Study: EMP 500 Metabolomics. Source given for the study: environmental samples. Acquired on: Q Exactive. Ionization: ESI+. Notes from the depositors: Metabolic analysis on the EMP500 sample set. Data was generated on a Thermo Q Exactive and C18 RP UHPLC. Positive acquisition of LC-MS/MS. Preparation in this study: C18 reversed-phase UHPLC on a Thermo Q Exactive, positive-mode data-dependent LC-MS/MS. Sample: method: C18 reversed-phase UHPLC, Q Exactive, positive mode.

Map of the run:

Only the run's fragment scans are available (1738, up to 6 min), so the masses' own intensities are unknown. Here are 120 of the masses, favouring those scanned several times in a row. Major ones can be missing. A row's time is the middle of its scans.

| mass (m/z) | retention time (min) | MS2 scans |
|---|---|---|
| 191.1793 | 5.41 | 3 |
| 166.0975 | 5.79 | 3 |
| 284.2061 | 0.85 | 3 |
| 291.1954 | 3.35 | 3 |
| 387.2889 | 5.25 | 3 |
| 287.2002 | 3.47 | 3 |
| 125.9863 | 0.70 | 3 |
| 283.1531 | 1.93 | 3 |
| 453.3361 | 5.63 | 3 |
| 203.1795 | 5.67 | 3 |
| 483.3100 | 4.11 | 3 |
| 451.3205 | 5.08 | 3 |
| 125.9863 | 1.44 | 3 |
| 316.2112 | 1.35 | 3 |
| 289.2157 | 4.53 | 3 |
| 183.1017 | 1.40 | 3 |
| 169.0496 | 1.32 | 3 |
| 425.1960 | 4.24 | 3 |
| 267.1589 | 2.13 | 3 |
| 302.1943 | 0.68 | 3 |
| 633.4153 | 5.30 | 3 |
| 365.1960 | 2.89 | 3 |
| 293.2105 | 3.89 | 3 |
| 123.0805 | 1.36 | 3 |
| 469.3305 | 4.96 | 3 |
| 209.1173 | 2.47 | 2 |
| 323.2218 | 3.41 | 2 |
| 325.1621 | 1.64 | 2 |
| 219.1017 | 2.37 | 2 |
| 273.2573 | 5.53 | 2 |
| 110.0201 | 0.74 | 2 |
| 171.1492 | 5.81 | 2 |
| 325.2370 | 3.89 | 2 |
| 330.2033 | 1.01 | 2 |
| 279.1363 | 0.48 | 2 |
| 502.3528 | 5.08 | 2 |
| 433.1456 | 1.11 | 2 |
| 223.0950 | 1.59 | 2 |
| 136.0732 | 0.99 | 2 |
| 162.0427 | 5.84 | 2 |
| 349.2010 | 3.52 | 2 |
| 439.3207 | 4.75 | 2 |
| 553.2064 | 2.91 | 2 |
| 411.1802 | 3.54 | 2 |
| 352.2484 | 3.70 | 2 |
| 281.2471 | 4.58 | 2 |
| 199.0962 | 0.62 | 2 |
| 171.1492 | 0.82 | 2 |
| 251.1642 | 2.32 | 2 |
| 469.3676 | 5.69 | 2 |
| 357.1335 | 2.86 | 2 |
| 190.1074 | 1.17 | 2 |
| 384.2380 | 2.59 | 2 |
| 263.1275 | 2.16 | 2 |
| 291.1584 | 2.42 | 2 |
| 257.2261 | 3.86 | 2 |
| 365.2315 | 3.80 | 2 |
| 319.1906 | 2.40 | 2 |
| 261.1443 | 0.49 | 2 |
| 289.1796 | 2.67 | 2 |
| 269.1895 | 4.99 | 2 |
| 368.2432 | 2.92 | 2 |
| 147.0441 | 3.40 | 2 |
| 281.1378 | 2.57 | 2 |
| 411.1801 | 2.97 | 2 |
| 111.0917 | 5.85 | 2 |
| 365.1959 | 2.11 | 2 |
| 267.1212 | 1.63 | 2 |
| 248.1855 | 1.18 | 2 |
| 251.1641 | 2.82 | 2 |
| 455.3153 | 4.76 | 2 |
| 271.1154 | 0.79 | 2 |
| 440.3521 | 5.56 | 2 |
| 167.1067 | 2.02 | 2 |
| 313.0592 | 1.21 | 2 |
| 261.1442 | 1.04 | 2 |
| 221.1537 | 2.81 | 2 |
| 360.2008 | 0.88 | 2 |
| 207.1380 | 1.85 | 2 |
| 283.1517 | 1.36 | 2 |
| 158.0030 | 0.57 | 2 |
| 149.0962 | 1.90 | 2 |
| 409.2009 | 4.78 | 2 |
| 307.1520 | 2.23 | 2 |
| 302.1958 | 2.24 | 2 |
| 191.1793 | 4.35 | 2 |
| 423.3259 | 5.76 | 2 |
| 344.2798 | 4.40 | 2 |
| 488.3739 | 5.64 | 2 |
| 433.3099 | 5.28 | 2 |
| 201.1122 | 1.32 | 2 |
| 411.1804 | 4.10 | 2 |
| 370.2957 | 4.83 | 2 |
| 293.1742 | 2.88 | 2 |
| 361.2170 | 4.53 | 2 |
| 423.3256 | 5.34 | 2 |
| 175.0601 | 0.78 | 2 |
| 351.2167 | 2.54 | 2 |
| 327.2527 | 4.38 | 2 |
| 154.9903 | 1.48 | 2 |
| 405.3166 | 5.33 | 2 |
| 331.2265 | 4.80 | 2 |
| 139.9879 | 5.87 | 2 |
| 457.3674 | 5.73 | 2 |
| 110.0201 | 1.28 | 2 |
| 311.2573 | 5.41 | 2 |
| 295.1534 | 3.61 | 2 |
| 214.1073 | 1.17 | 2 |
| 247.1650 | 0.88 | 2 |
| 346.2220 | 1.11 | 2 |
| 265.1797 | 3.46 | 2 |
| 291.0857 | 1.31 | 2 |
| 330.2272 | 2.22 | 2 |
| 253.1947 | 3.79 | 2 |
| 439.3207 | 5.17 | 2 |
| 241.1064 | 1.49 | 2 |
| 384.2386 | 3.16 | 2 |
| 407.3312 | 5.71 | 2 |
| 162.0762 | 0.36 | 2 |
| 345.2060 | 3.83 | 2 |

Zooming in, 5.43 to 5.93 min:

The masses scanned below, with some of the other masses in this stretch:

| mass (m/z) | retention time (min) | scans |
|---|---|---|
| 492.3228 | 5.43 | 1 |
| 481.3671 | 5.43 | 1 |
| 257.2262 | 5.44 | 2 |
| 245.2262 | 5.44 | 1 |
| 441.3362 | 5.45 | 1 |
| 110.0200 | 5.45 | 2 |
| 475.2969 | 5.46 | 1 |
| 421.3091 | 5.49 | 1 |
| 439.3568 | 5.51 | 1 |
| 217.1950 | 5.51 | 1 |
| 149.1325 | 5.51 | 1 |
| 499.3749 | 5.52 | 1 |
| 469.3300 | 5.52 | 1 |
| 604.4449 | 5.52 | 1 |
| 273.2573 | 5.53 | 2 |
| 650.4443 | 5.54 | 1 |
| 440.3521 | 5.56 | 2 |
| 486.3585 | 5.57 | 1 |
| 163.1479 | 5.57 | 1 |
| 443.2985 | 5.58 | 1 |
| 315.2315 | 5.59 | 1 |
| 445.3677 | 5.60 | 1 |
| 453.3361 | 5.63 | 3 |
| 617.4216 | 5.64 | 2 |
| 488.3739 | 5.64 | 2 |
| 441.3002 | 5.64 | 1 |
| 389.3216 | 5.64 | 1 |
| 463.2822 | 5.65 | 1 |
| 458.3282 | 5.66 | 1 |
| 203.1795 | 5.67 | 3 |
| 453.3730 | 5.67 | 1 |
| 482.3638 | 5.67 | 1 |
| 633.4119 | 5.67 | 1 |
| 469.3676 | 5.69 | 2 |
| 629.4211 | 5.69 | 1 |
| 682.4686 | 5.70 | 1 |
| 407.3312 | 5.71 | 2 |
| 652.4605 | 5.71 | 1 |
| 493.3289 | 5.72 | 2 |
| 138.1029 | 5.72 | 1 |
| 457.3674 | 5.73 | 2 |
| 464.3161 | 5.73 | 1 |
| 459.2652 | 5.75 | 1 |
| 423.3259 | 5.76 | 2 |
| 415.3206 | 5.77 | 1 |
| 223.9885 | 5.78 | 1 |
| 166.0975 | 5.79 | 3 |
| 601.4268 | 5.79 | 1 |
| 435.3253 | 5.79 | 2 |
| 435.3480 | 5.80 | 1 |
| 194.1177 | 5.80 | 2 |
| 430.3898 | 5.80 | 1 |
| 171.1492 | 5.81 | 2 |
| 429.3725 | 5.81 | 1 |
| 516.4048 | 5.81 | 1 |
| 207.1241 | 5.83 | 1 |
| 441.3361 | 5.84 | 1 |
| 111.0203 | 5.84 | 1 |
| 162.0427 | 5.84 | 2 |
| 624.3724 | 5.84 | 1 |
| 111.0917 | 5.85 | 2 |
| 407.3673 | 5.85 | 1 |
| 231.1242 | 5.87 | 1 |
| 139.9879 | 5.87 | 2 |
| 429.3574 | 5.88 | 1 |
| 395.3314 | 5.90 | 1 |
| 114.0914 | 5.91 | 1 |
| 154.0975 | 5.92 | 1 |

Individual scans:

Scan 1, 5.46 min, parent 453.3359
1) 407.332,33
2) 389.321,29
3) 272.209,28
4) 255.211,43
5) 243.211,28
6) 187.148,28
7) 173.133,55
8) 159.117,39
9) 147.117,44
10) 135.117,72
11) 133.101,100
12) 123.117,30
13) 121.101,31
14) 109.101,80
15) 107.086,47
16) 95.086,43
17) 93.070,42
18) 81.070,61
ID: Ion formula C30H45O3+; adduct and structure open. Likely class: Prenol lipids.
Assigned peaks:
- 407.332 = C29H43O+ (CH2O2 lost)
- 389.321 = C29H41+ (CH2O2 + H2O lost)
- 255.211 = C19H27+
- 243.211 = C18H27+
- 187.148 = C14H19+
- 109.101 = C8H13+
- 107.086 = C8H11+
- 95.086 = C7H11+
- 93.070 = C7H9+
- 81.070 = C6H9+

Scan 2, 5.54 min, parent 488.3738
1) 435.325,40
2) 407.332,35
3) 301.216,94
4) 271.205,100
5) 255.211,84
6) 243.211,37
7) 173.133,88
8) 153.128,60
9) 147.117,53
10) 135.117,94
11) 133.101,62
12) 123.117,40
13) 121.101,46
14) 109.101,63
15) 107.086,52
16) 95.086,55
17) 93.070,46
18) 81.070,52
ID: Ion formula C30H50NO4+; adduct and structure open. Likely class: Prenol lipids.
Assigned peaks:
- 435.325 = C30H43O2+ (2 H2O + NH3 lost)
- 407.332 = C29H43O+
- 301.216 = C20H29O2+
- 271.205 = C19H27O+
- 255.211 = C19H27+
- 243.211 = C18H27+
- 153.128 = C10H17O+
- 109.101 = C8H13+
- 107.086 = C8H11+
- 95.086 = C7H11+
- 93.070 = C7H9+
- 81.070 = C6H9+

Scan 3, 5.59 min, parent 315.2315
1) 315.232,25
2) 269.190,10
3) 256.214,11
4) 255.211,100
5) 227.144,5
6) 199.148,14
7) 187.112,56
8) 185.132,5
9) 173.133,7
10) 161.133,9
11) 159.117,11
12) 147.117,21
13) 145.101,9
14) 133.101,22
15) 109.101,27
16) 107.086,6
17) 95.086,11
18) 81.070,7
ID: Ion formula C21H31O2+; adduct and structure open.
Assigned peaks:
- 315.232 = C21H31O2+ precursor
- 269.190 = C19H25O+ (C2H6O lost)
- 255.211 = C19H27+ (C2H4O2 lost)
- 227.144 = C16H19O+ (C5H12O lost)
- 199.148 = C15H19+
- 187.112 = C13H15O+
- 185.132 = C14H17+
- 161.133 = C12H17+
- 109.101 = C8H13+
- 107.086 = C8H11+
- 95.086 = C7H11+
- 81.070 = C6H9+

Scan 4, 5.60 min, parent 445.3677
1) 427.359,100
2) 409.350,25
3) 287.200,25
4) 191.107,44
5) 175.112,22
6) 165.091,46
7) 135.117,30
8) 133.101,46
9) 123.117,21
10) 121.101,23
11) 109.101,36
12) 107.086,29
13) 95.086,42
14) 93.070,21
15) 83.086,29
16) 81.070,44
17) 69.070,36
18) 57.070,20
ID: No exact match. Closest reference: Ergosterol peroxide, CC(C)C(C)C=CC(C)C1CCC2C1(C)CCC1C23C=CC2(CC(O)CCC12C)OO3 ([M+H]+ 429.3363), shifted by +16.0313 (+CH4). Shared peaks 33, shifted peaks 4. So [M+H]+ of C29H48O3. Treat the relationship as a lead only.
Assigned peaks:
- 427.359 = C29H47O2+ (H2O lost)
- 191.107 = C12H15O2+
- 175.112 = C12H15O+
- 109.101 = C8H13+
- 107.086 = C8H11+
- 95.086 = C7H11+
- 93.070 = C7H9+
- 83.086 = C6H11+
- 81.070 = C6H9+
- 69.070 = C5H9+
- 57.070 = C4H9+

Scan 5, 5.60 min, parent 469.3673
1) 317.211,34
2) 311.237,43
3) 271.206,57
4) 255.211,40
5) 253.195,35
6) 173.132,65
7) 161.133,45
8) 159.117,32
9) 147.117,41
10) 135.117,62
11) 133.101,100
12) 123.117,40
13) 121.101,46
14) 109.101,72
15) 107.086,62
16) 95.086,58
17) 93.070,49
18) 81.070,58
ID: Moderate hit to Dehydroeburicoic acid, C=C(CCC(C(=O)O)C1CCC2(C)C3=CCC4C(C)(CCC(O)C4(C)C)C3=CCC12C)C(C)C; C31H48O3 as [M+H]+. The formula is firmer than the structure. Class: Lipids and lipid-like molecules / Steroids and steroid derivatives.
Assigned peaks:
- 311.237 = C22H31O+
- 253.195 = C19H25+
- 161.133 = C12H17+
- 109.101 = C8H13+
- 107.086 = C8H11+
- 95.086 = C7H11+
- 93.070 = C7H9+
- 81.070 = C6H9+

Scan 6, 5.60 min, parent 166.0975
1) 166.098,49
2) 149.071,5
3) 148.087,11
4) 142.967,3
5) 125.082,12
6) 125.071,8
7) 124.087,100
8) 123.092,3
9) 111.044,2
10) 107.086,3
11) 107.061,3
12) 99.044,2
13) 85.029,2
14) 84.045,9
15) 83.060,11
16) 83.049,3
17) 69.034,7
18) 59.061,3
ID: Ion C8H12N3O+, likely [M+H]+ of C8H11N3O; structure open.
Assigned peaks:
- 166.098 = C8H12N3O+ precursor
- 149.071 = C8H9N2O+ (NH3 lost)
- 148.087 = C8H10N3+ (H2O lost)
- 125.071 = C6H9N2O+ (C2H3N lost)
- 124.087 = C6H10N3+ (C2H2O lost)
- 84.045 = C4H6NO+ (C4H6N2 lost)
- 83.060 = C4H7N2+ (C4H5NO lost)
- 69.034 = C4H5O+ (C4H7N3 lost)
Chance of each structure for C8H11N3O [M+H]+:
- N-(2,5-dimethylpyrimidin-4-yl)acetamide, CC(=O)Nc1nc(C)ncc1C (in silico) (0.09)
- CC(=O)Nc1cnc(C)nc1C (in silico) (0.04)
- CC(=O)Nc1nc(C)cnc1C (in silico) (0.04)
- something else (0.83)

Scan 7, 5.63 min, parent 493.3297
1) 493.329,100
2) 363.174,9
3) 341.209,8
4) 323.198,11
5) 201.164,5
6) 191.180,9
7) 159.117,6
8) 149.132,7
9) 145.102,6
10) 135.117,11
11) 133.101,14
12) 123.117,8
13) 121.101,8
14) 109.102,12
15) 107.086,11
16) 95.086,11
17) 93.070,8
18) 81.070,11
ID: Ion C30H46NaO4+, likely [M+Na]+ of C30H46O4; structure open.
Assigned peaks:
- 493.329 = C30H46NaO4+ precursor
- 341.209 = C20H30NaO3+
- 323.198 = C20H28NaO2+
- 201.164 = C15H21+
- 191.180 = C14H23+
- 149.132 = C11H17+
- 109.102 = C8H13+
- 107.086 = C8H11+
- 95.086 = C7H11+
- 93.070 = C7H9+
- 81.070 = C6H9+

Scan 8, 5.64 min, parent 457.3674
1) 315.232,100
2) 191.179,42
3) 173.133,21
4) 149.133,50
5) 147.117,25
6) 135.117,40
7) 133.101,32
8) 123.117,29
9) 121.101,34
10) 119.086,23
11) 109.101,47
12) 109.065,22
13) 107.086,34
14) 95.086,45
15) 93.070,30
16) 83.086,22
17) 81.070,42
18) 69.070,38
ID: Ion C30H49O3+, likely [M+H]+ of C30H48O3; structure open.
Assigned peaks:
- 315.232 = C21H31O2+
- 191.179 = C14H23+
- 149.133 = C11H17+
- 119.086 = C9H11+
- 109.101 = C8H13+
- 109.065 = C7H9O+
- 107.086 = C8H11+
- 95.086 = C7H11+
- 93.070 = C7H9+
- 83.086 = C6H11+
- 81.070 = C6H9+
- 69.070 = C5H9+

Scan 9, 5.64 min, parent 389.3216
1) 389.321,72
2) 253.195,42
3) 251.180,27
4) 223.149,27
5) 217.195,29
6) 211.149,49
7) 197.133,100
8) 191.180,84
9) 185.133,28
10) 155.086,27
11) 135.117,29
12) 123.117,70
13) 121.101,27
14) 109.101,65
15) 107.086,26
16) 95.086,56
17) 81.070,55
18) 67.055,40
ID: Tentative formulas, best first: C29H41+, score 0.53. Under C29H41+: assigned product ions: 253.195 C19H25+, 251.180 C19H23+, 223.149 C17H19+, 217.195 C16H25+, 211.149 C16H19+, 197.133 C15H17+, 191.180 C14H23+, 185.133 C14H17+, 155.086 C12H11+, 109.101 C8H13+, 107.086 C8H11+, 95.086 C7H11+, 81.070 C6H9+, 67.055 C5H7+.

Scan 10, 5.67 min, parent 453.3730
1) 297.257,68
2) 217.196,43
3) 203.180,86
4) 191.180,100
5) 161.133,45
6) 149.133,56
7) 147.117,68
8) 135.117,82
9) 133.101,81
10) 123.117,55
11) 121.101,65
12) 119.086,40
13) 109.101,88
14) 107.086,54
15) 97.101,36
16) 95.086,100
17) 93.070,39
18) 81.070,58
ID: Ion formula C31H49O2+; adduct and structure open. Likely class: Prenol lipids.
Assigned peaks:
- 297.257 = C22H33+
- 217.196 = C16H25+
- 203.180 = C15H23+
- 191.180 = C14H23+
- 161.133 = C12H17+
- 149.133 = C11H17+
- 119.086 = C9H11+
- 109.101 = C8H13+
- 107.086 = C8H11+
- 97.101 = C7H13+
- 95.086 = C7H11+
- 93.070 = C7H9+
- 81.070 = C6H9+

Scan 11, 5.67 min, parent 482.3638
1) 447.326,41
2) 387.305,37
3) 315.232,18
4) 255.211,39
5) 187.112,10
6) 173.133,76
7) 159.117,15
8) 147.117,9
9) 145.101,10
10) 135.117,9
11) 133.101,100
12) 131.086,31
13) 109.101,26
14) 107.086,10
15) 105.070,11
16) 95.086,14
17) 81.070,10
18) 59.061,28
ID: Ion C31H48NO3+, likely [M+NH4]+ of C31H44O3; structure open. Likely class: Prenol lipids.
Assigned peaks:
- 447.326 = C31H43O2+ (H2O + NH3 lost)
- 387.305 = C29H39+
- 315.232 = C21H31O2+
- 255.211 = C19H27+
- 187.112 = C13H15O+
- 109.101 = C8H13+
- 107.086 = C8H11+
- 105.070 = C8H9+
- 95.086 = C7H11+
- 81.070 = C6H9+

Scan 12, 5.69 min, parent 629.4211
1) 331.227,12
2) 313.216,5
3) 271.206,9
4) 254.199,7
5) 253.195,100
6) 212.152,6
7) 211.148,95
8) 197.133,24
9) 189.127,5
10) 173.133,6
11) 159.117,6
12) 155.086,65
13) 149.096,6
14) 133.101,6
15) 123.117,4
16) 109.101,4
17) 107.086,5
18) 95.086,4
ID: Fragments with one fitting formula: 155.086 C12H11+, 107.086 C8H11+.

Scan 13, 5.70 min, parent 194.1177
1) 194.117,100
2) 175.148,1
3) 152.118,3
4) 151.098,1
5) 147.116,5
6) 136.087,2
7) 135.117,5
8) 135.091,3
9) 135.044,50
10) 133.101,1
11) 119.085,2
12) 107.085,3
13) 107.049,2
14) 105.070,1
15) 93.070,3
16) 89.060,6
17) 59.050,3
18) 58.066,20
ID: Ion formula C11H16NO2+; adduct and structure open.
Assigned peaks:
- 194.117 = C11H16NO2+ precursor
- 135.044 = C8H7O2+ (C3H9N lost)
- 107.085 = C8H11+ (C3H5NO2 lost)
- 93.070 = C7H9+
- 59.050 = C3H7O+
- 58.066 = C3H8N+
Chance of each structure for C11H16NO2 [M]+:
- (4-carboxyphenyl)methyl-trimethylazanium, C[N+](C)(C)Cc1ccc(C(=O)O)cc1 (0.15)
- something else (0.85)

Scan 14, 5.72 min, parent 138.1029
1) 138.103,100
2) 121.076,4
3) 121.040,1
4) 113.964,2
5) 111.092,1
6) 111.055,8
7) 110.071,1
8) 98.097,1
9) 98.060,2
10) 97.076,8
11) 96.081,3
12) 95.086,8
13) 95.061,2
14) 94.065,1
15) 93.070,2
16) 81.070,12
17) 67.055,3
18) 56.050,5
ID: Ion formula C7H12N3+; adduct and structure open.
Assigned peaks:
- 138.103 = C7H12N3+ precursor
- 121.076 = C7H9N2+ (NH3 lost)
- 111.092 = C6H11N2+ (HCN lost)
- 110.071 = C5H8N3+ (C2H4 lost)
- 98.097 = C6H12N+ (CN2 lost)
- 97.076 = C5H9N2+ (C2H3N lost)
- 96.081 = C6H10N+ (CH2N2 lost)
- 95.061 = C5H7N2+ (C2H5N lost)
- 94.065 = C6H8N+ (CH4N2 lost)
- 81.070 = C6H9+ (CH3N3 lost)
- 67.055 = C5H7+ (C2H5N3 lost)
- 56.050 = C3H6N+ (C4H6N2 lost)

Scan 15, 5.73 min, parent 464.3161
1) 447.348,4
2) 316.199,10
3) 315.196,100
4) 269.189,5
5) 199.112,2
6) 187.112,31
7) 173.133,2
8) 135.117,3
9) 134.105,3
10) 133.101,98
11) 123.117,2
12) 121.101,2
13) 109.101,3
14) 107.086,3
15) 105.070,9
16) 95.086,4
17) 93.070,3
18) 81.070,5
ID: Ion C30H42NO3+, likely [M+NH4]+ of C30H38O3; structure open. Likely class: Prenol lipids.
Assigned peaks:
- 315.196 = C20H27O3+
- 269.189 = C19H25O+
- 187.112 = C13H15O+
- 105.070 = C8H9+
- 81.070 = C6H9+

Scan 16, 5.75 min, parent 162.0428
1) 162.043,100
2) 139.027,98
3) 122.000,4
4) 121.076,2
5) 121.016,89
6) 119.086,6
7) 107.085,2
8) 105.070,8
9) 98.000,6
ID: Reads as calcium adduct ion (CaC2H10N4O2+).

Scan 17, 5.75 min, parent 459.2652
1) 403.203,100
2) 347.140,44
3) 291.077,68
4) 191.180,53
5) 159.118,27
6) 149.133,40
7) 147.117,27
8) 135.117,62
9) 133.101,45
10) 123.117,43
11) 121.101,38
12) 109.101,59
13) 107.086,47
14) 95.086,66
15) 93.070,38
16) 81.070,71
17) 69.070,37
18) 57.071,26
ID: Tentative formulas, best first: C27H40O4P+, score 0.66; C29H35N2O3+, score 0.14. Top candidate: [M+H]+ of C27H39O4P. Under C27H40O4P+: assigned ions: 403.203 C23H32O4P+, 347.140 C19H24O4P+, 291.077 C15H16O4P+, 191.180 C14H23+, 149.133 C11H17+, 109.101 C8H13+, 107.086 C8H11+, 95.086 C7H11+, 93.070 C7H9+, 81.070 C6H9+, 69.070 C5H9+, 57.071 C4H9+. Neutral losses: C4H8 to 403.203.

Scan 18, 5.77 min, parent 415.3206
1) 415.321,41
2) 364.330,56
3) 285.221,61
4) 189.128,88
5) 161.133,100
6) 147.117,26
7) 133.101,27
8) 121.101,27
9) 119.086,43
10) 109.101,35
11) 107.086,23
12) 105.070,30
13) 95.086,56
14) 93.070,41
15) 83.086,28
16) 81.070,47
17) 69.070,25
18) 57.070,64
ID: Ion formula C27H43O3+; adduct and structure open.
Assigned peaks:
- 415.321 = C27H43O3+ precursor
- 285.221 = C20H29O+
- 189.128 = C13H17O+
- 161.133 = C12H17+
- 119.086 = C9H11+
- 109.101 = C8H13+
- 107.086 = C8H11+
- 105.070 = C8H9+
- 95.086 = C7H11+
- 93.070 = C7H9+
- 83.086 = C6H11+
- 81.070 = C6H9+
- 69.070 = C5H9+
- 57.070 = C4H9+

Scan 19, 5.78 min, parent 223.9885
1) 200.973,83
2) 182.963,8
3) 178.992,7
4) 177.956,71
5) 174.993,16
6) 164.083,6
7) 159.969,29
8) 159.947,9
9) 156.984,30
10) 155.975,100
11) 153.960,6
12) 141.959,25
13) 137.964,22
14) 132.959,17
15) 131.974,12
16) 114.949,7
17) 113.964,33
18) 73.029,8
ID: Reads as inorganic or metal-containing ion.

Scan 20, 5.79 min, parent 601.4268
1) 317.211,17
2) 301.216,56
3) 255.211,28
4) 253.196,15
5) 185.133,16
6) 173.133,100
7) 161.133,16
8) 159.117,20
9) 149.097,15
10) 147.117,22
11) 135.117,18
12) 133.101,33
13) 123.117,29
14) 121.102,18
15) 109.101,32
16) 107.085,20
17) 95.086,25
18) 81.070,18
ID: Ion formula C40H57O4+; adduct and structure open.
Assigned peaks:
- 317.211 = C20H29O3+
- 301.216 = C20H29O2+
- 255.211 = C19H27+
- 253.196 = C19H25+
- 185.133 = C14H17+
- 161.133 = C12H17+
- 149.097 = C10H13O+
- 109.101 = C8H13+
- 107.085 = C8H11+
- 95.086 = C7H11+
- 81.070 = C6H9+

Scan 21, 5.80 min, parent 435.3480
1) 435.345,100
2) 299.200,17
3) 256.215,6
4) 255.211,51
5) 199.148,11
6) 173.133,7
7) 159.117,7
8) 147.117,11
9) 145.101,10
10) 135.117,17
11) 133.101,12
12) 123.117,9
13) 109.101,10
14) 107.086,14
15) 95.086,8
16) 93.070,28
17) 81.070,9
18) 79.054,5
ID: Ion formula probably C27H47O4+.
Assigned peaks:
- 435.345 = C27H47O4+ precursor
- 199.148 = C15H19+
- 109.101 = C8H13+
- 107.086 = C8H11+
- 95.086 = C7H11+
- 93.070 = C7H9+
- 81.070 = C6H9+
- 79.054 = C6H7+

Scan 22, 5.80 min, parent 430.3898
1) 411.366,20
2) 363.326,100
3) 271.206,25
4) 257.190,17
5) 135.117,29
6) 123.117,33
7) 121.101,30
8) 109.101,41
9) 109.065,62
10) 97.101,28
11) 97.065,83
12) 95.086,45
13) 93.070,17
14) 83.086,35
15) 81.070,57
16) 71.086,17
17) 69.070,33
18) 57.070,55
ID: Tentative formulas, best first: C25H52NO4+, score 0.76. Under C25H52NO4+: assigned product ions: 363.326 C24H43O2+, 109.101 C8H13+, 109.065 C7H9O+, 97.101 C7H13+, 97.065 C6H9O+, 95.086 C7H11+, 93.070 C7H9+, 83.086 C6H11+, 81.070 C6H9+, 71.086 C5H11+, 69.070 C5H9+, 57.070 C4H9+.

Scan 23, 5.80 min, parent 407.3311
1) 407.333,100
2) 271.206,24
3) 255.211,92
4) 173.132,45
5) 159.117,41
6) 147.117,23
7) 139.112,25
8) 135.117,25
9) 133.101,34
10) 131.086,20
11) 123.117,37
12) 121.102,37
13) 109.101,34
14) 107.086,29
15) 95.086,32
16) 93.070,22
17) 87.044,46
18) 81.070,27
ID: Ion formula probably C29H43O+.
Assigned peaks:
- 407.333 = C29H43O+ precursor
- 271.206 = C19H27O+
- 255.211 = C19H27+
- 139.112 = C9H15O+
- 109.101 = C8H13+
- 107.086 = C8H11+
- 95.086 = C7H11+
- 93.070 = C7H9+
- 81.070 = C6H9+

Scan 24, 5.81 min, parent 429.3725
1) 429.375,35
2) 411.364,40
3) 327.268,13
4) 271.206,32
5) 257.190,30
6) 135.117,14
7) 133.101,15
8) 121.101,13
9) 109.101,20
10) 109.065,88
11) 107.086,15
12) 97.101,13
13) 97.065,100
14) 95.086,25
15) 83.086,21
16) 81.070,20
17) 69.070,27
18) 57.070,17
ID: Ion C29H49O2+, likely [M+H]+ of C29H48O2; structure open. Likely class: Steroids and steroid derivatives.
Assigned peaks:
- 429.375 = C29H49O2+ precursor
- 411.364 = C29H47O+ (H2O lost)
- 327.268 = C23H35O+
- 271.206 = C19H27O+
- 257.190 = C18H25O+
- 109.101 = C8H13+
- 109.065 = C7H9O+
- 107.086 = C8H11+
- 97.101 = C7H13+
- 97.065 = C6H9O+
- 95.086 = C7H11+
- 83.086 = C6H11+
- 81.070 = C6H9+
- 69.070 = C5H9+
- 57.070 = C4H9+

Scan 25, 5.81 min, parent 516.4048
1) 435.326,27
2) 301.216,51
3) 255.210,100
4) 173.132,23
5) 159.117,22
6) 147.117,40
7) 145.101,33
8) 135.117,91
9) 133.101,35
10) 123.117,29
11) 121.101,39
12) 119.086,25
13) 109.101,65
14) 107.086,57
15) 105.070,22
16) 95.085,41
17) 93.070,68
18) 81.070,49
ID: Ion formula C32H54NO4+; adduct and structure open.
Assigned peaks:
- 435.326 = C30H43O2+
- 301.216 = C20H29O2+
- 255.210 = C19H27+
- 119.086 = C9H11+
- 109.101 = C8H13+
- 107.086 = C8H11+
- 105.070 = C8H9+
- 95.085 = C7H11+
- 93.070 = C7H9+
- 81.070 = C6H9+

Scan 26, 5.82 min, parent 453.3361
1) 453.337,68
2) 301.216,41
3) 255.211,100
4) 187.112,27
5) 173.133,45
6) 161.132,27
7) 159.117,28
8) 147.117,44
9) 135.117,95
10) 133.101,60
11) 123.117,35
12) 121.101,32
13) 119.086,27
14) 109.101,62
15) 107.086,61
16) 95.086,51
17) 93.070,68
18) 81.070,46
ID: Ion formula C30H45O3+; adduct and structure open. Likely class: Prenol lipids.
Assigned peaks:
- 453.337 = C30H45O3+ precursor
- 301.216 = C20H29O2+
- 255.211 = C19H27+
- 187.112 = C13H15O+
- 161.132 = C12H17+
- 119.086 = C9H11+
- 109.101 = C8H13+
- 107.086 = C8H11+
- 95.086 = C7H11+
- 93.070 = C7H9+
- 81.070 = C6H9+

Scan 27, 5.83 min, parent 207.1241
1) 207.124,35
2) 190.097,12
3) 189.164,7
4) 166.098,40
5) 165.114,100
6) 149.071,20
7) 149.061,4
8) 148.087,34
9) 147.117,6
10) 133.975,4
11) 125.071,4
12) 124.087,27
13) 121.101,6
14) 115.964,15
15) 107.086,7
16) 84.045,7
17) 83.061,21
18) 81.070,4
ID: Ion formula C10H15N4O+; adduct and structure open.
Assigned peaks:
- 207.124 = C10H15N4O+ precursor
- 190.097 = C10H12N3O+ (NH3 lost)
- 166.098 = C8H12N3O+ (C2H3N lost)
- 165.114 = C8H13N4+ (C2H2O lost)
- 149.071 = C8H9N2O+ (C2H6N2 lost)
- 148.087 = C8H10N3+ (C2H5NO lost)
- 124.087 = C6H10N3+ (C4H5NO lost)
- 107.086 = C8H11+
- 84.045 = C4H6NO+
- 83.061 = C4H7N2+

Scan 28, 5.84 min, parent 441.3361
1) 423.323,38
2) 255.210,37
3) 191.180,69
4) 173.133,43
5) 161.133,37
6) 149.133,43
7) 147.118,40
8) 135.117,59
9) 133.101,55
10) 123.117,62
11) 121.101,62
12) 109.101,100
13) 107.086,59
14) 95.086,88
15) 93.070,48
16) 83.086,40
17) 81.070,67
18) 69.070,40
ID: Level 3: related to the [M+H-H2O]+ ion of enoxolone, CC1(C(=O)O)CCC2(C)CCC3(C)C(=CC(=O)C4C5(C)CCC(O)C(C)(C)C5CCC43C)C2C1, with -C (-12.0000 Da). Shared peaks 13, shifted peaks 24. Ion formula C29H45O3+. The formula is firmer than the structure.
Assigned peaks:
- 161.133 = C12H17+
- 149.133 = C11H17+
- 109.101 = C8H13+
- 107.086 = C8H11+
- 95.086 = C7H11+
- 93.070 = C7H9+
- 83.086 = C6H11+
- 81.070 = C6H9+
- 69.070 = C5H9+

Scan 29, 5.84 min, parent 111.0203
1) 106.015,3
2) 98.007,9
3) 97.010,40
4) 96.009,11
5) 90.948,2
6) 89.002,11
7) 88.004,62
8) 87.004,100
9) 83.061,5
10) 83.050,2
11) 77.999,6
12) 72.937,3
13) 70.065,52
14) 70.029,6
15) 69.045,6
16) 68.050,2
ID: No annotation.

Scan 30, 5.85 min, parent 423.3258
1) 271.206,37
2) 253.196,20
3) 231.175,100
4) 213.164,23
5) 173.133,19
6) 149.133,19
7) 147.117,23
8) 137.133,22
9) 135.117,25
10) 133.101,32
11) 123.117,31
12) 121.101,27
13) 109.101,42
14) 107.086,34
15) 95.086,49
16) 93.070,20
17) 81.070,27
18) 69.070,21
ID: Ion formula C29H43O2+; adduct and structure open.
Assigned peaks:
- 271.206 = C19H27O+
- 253.196 = C19H25+
- 231.175 = C16H23O+
- 213.164 = C16H21+
- 149.133 = C11H17+
- 137.133 = C10H17+
- 109.101 = C8H13+
- 107.086 = C8H11+
- 95.086 = C7H11+
- 93.070 = C7H9+
- 81.070 = C6H9+
- 69.070 = C5H9+

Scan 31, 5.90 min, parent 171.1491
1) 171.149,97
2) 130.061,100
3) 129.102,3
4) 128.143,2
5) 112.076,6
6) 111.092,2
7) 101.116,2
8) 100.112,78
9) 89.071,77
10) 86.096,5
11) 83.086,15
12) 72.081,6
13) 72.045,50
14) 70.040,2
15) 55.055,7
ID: Ion C9H19N2O+, likely [M+H]+ of C9H18N2O; structure open.
Assigned peaks:
- 171.149 = C9H19N2O+ precursor
- 112.076 = C6H10NO+ (C3H9N lost)
- 100.112 = C6H14N+ (C3H5NO lost)
- 89.071 = C3H9N2O+ (C6H10 lost)
- 86.096 = C5H12N+ (C4H7NO lost)
- 83.086 = C6H11+ (C3H8N2O lost)
- 72.081 = C4H10N+ (C5H9NO lost)
- 72.045 = C3H6NO+ (C6H13N lost)
- 55.055 = C4H7+

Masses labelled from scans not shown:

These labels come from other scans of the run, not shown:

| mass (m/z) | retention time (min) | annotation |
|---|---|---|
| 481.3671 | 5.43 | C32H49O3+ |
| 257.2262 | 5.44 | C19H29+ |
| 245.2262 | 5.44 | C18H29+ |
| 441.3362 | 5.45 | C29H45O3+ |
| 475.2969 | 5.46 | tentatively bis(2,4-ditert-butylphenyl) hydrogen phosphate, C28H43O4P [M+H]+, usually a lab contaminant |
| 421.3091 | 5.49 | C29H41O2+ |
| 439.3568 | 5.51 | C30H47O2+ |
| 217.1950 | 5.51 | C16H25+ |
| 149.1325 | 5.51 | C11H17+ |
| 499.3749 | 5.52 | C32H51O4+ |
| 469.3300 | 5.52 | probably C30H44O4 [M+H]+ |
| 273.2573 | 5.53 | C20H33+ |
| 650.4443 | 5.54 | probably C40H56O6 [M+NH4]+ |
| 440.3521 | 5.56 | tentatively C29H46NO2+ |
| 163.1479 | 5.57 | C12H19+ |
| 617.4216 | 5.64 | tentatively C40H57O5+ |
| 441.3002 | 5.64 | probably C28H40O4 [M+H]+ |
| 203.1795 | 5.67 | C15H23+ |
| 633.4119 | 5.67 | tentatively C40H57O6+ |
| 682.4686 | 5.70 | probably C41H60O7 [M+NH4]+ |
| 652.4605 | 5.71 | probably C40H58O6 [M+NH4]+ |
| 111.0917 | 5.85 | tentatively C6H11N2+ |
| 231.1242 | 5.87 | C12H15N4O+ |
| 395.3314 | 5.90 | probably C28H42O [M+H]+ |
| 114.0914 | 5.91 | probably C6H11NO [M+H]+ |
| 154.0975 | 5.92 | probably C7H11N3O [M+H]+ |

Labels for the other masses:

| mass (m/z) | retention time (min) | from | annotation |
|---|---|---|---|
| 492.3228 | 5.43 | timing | probably [M+NH4]+ of the molecule that gives 475.2969 (C28H43O4P), usually a lab contaminant |
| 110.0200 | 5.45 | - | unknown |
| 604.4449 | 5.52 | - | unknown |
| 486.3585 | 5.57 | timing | probably [M+NH4]+ of the molecule that gives 469.3300 (C30H44O4) |
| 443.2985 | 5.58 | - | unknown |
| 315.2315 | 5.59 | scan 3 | C21H31O2+ |
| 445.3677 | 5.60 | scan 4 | probably C29H48O3 [M+H]+ |
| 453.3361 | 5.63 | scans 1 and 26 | C30H45O3+ |
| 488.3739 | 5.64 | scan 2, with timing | probably [M+NH4]+ of the molecule that gives 493.3289 (C30H46O4) |
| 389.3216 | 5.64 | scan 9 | unknown |
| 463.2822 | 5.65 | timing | probably [M+Na]+ of the molecule that gives 441.3002 (C28H40O4) |
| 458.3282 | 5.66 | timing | probably [M+NH4]+ of the molecule that gives 441.3002 (C28H40O4) |
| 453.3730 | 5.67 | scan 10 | C31H49O2+ |
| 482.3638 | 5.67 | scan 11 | probably C31H44O3 [M+NH4]+ |
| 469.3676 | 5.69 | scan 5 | tentatively Dehydroeburicoic acid or an isomer, C31H48O3 [M+H]+ |
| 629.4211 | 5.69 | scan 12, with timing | probably [M+H-2H2O]+ of the molecule that gives 682.4686 (C41H60O7) |
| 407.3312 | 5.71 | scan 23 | tentatively C29H43O+ |
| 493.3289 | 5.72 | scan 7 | probably C30H46O4 [M+Na]+ |
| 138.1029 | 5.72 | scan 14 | C7H12N3+ |
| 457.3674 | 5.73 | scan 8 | probably C30H48O3 [M+H]+ |
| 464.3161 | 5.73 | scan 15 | probably C30H38O3 [M+NH4]+ |
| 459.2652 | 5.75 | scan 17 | unknown |
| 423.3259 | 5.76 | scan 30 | C29H43O2+ |
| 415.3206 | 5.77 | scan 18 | C27H43O3+ |
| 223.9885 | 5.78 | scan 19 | probably an inorganic or metal-containing ion |
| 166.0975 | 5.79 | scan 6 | probably C8H11N3O [M+H]+ |
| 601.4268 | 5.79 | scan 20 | C40H57O4+ |
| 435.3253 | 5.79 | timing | probably [M+H-2H2O]+ of the molecule that gives 493.3289 (C30H46O4) |
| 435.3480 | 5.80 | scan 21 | tentatively C27H47O4+ |
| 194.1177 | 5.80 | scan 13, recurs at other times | C11H16NO2+ (perhaps background, or a peak's tail) |
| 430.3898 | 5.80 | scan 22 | unknown |
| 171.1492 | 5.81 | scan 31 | probably C9H18N2O [M+H]+ |
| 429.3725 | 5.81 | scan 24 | probably C29H48O2 [M+H]+ |
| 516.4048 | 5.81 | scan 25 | C32H54NO4+ |
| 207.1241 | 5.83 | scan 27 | C10H15N4O+ |
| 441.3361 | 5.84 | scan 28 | C29H45O3+ |
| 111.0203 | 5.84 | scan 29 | unknown |
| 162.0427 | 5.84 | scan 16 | probably a calcium adduct ion |
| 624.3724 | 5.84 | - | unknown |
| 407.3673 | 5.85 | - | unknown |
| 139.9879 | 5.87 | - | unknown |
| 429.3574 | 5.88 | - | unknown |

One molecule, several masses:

- At 5.46 min, 2 masses probably come from one molecule, tentatively bis(2,4-ditert-butylphenyl) hydrogen phosphate (C28H43O4P), usually a lab contaminant: 475.2969 [M+H]+ and 492.3228 [M+NH4]+.
- At 5.52 min, 2 masses probably come from one molecule, C30H44O4: 469.3300 [M+H]+ and 486.3585 [M+NH4]+.
- At 5.64 min, 3 masses probably come from one molecule, C28H40O4: 441.3002 [M+H]+, 463.2822 [M+Na]+ and 458.3282 [M+NH4]+.
- At 5.70 min, 2 masses probably come from one molecule, C41H60O7: 682.4686 [M+NH4]+ and 629.4211 [M+H-2H2O]+.
- At 5.72 min, 3 masses probably come from one molecule, C30H46O4: 493.3289 [M+Na]+, 488.3739 [M+NH4]+ and 435.3253 [M+H-2H2O]+.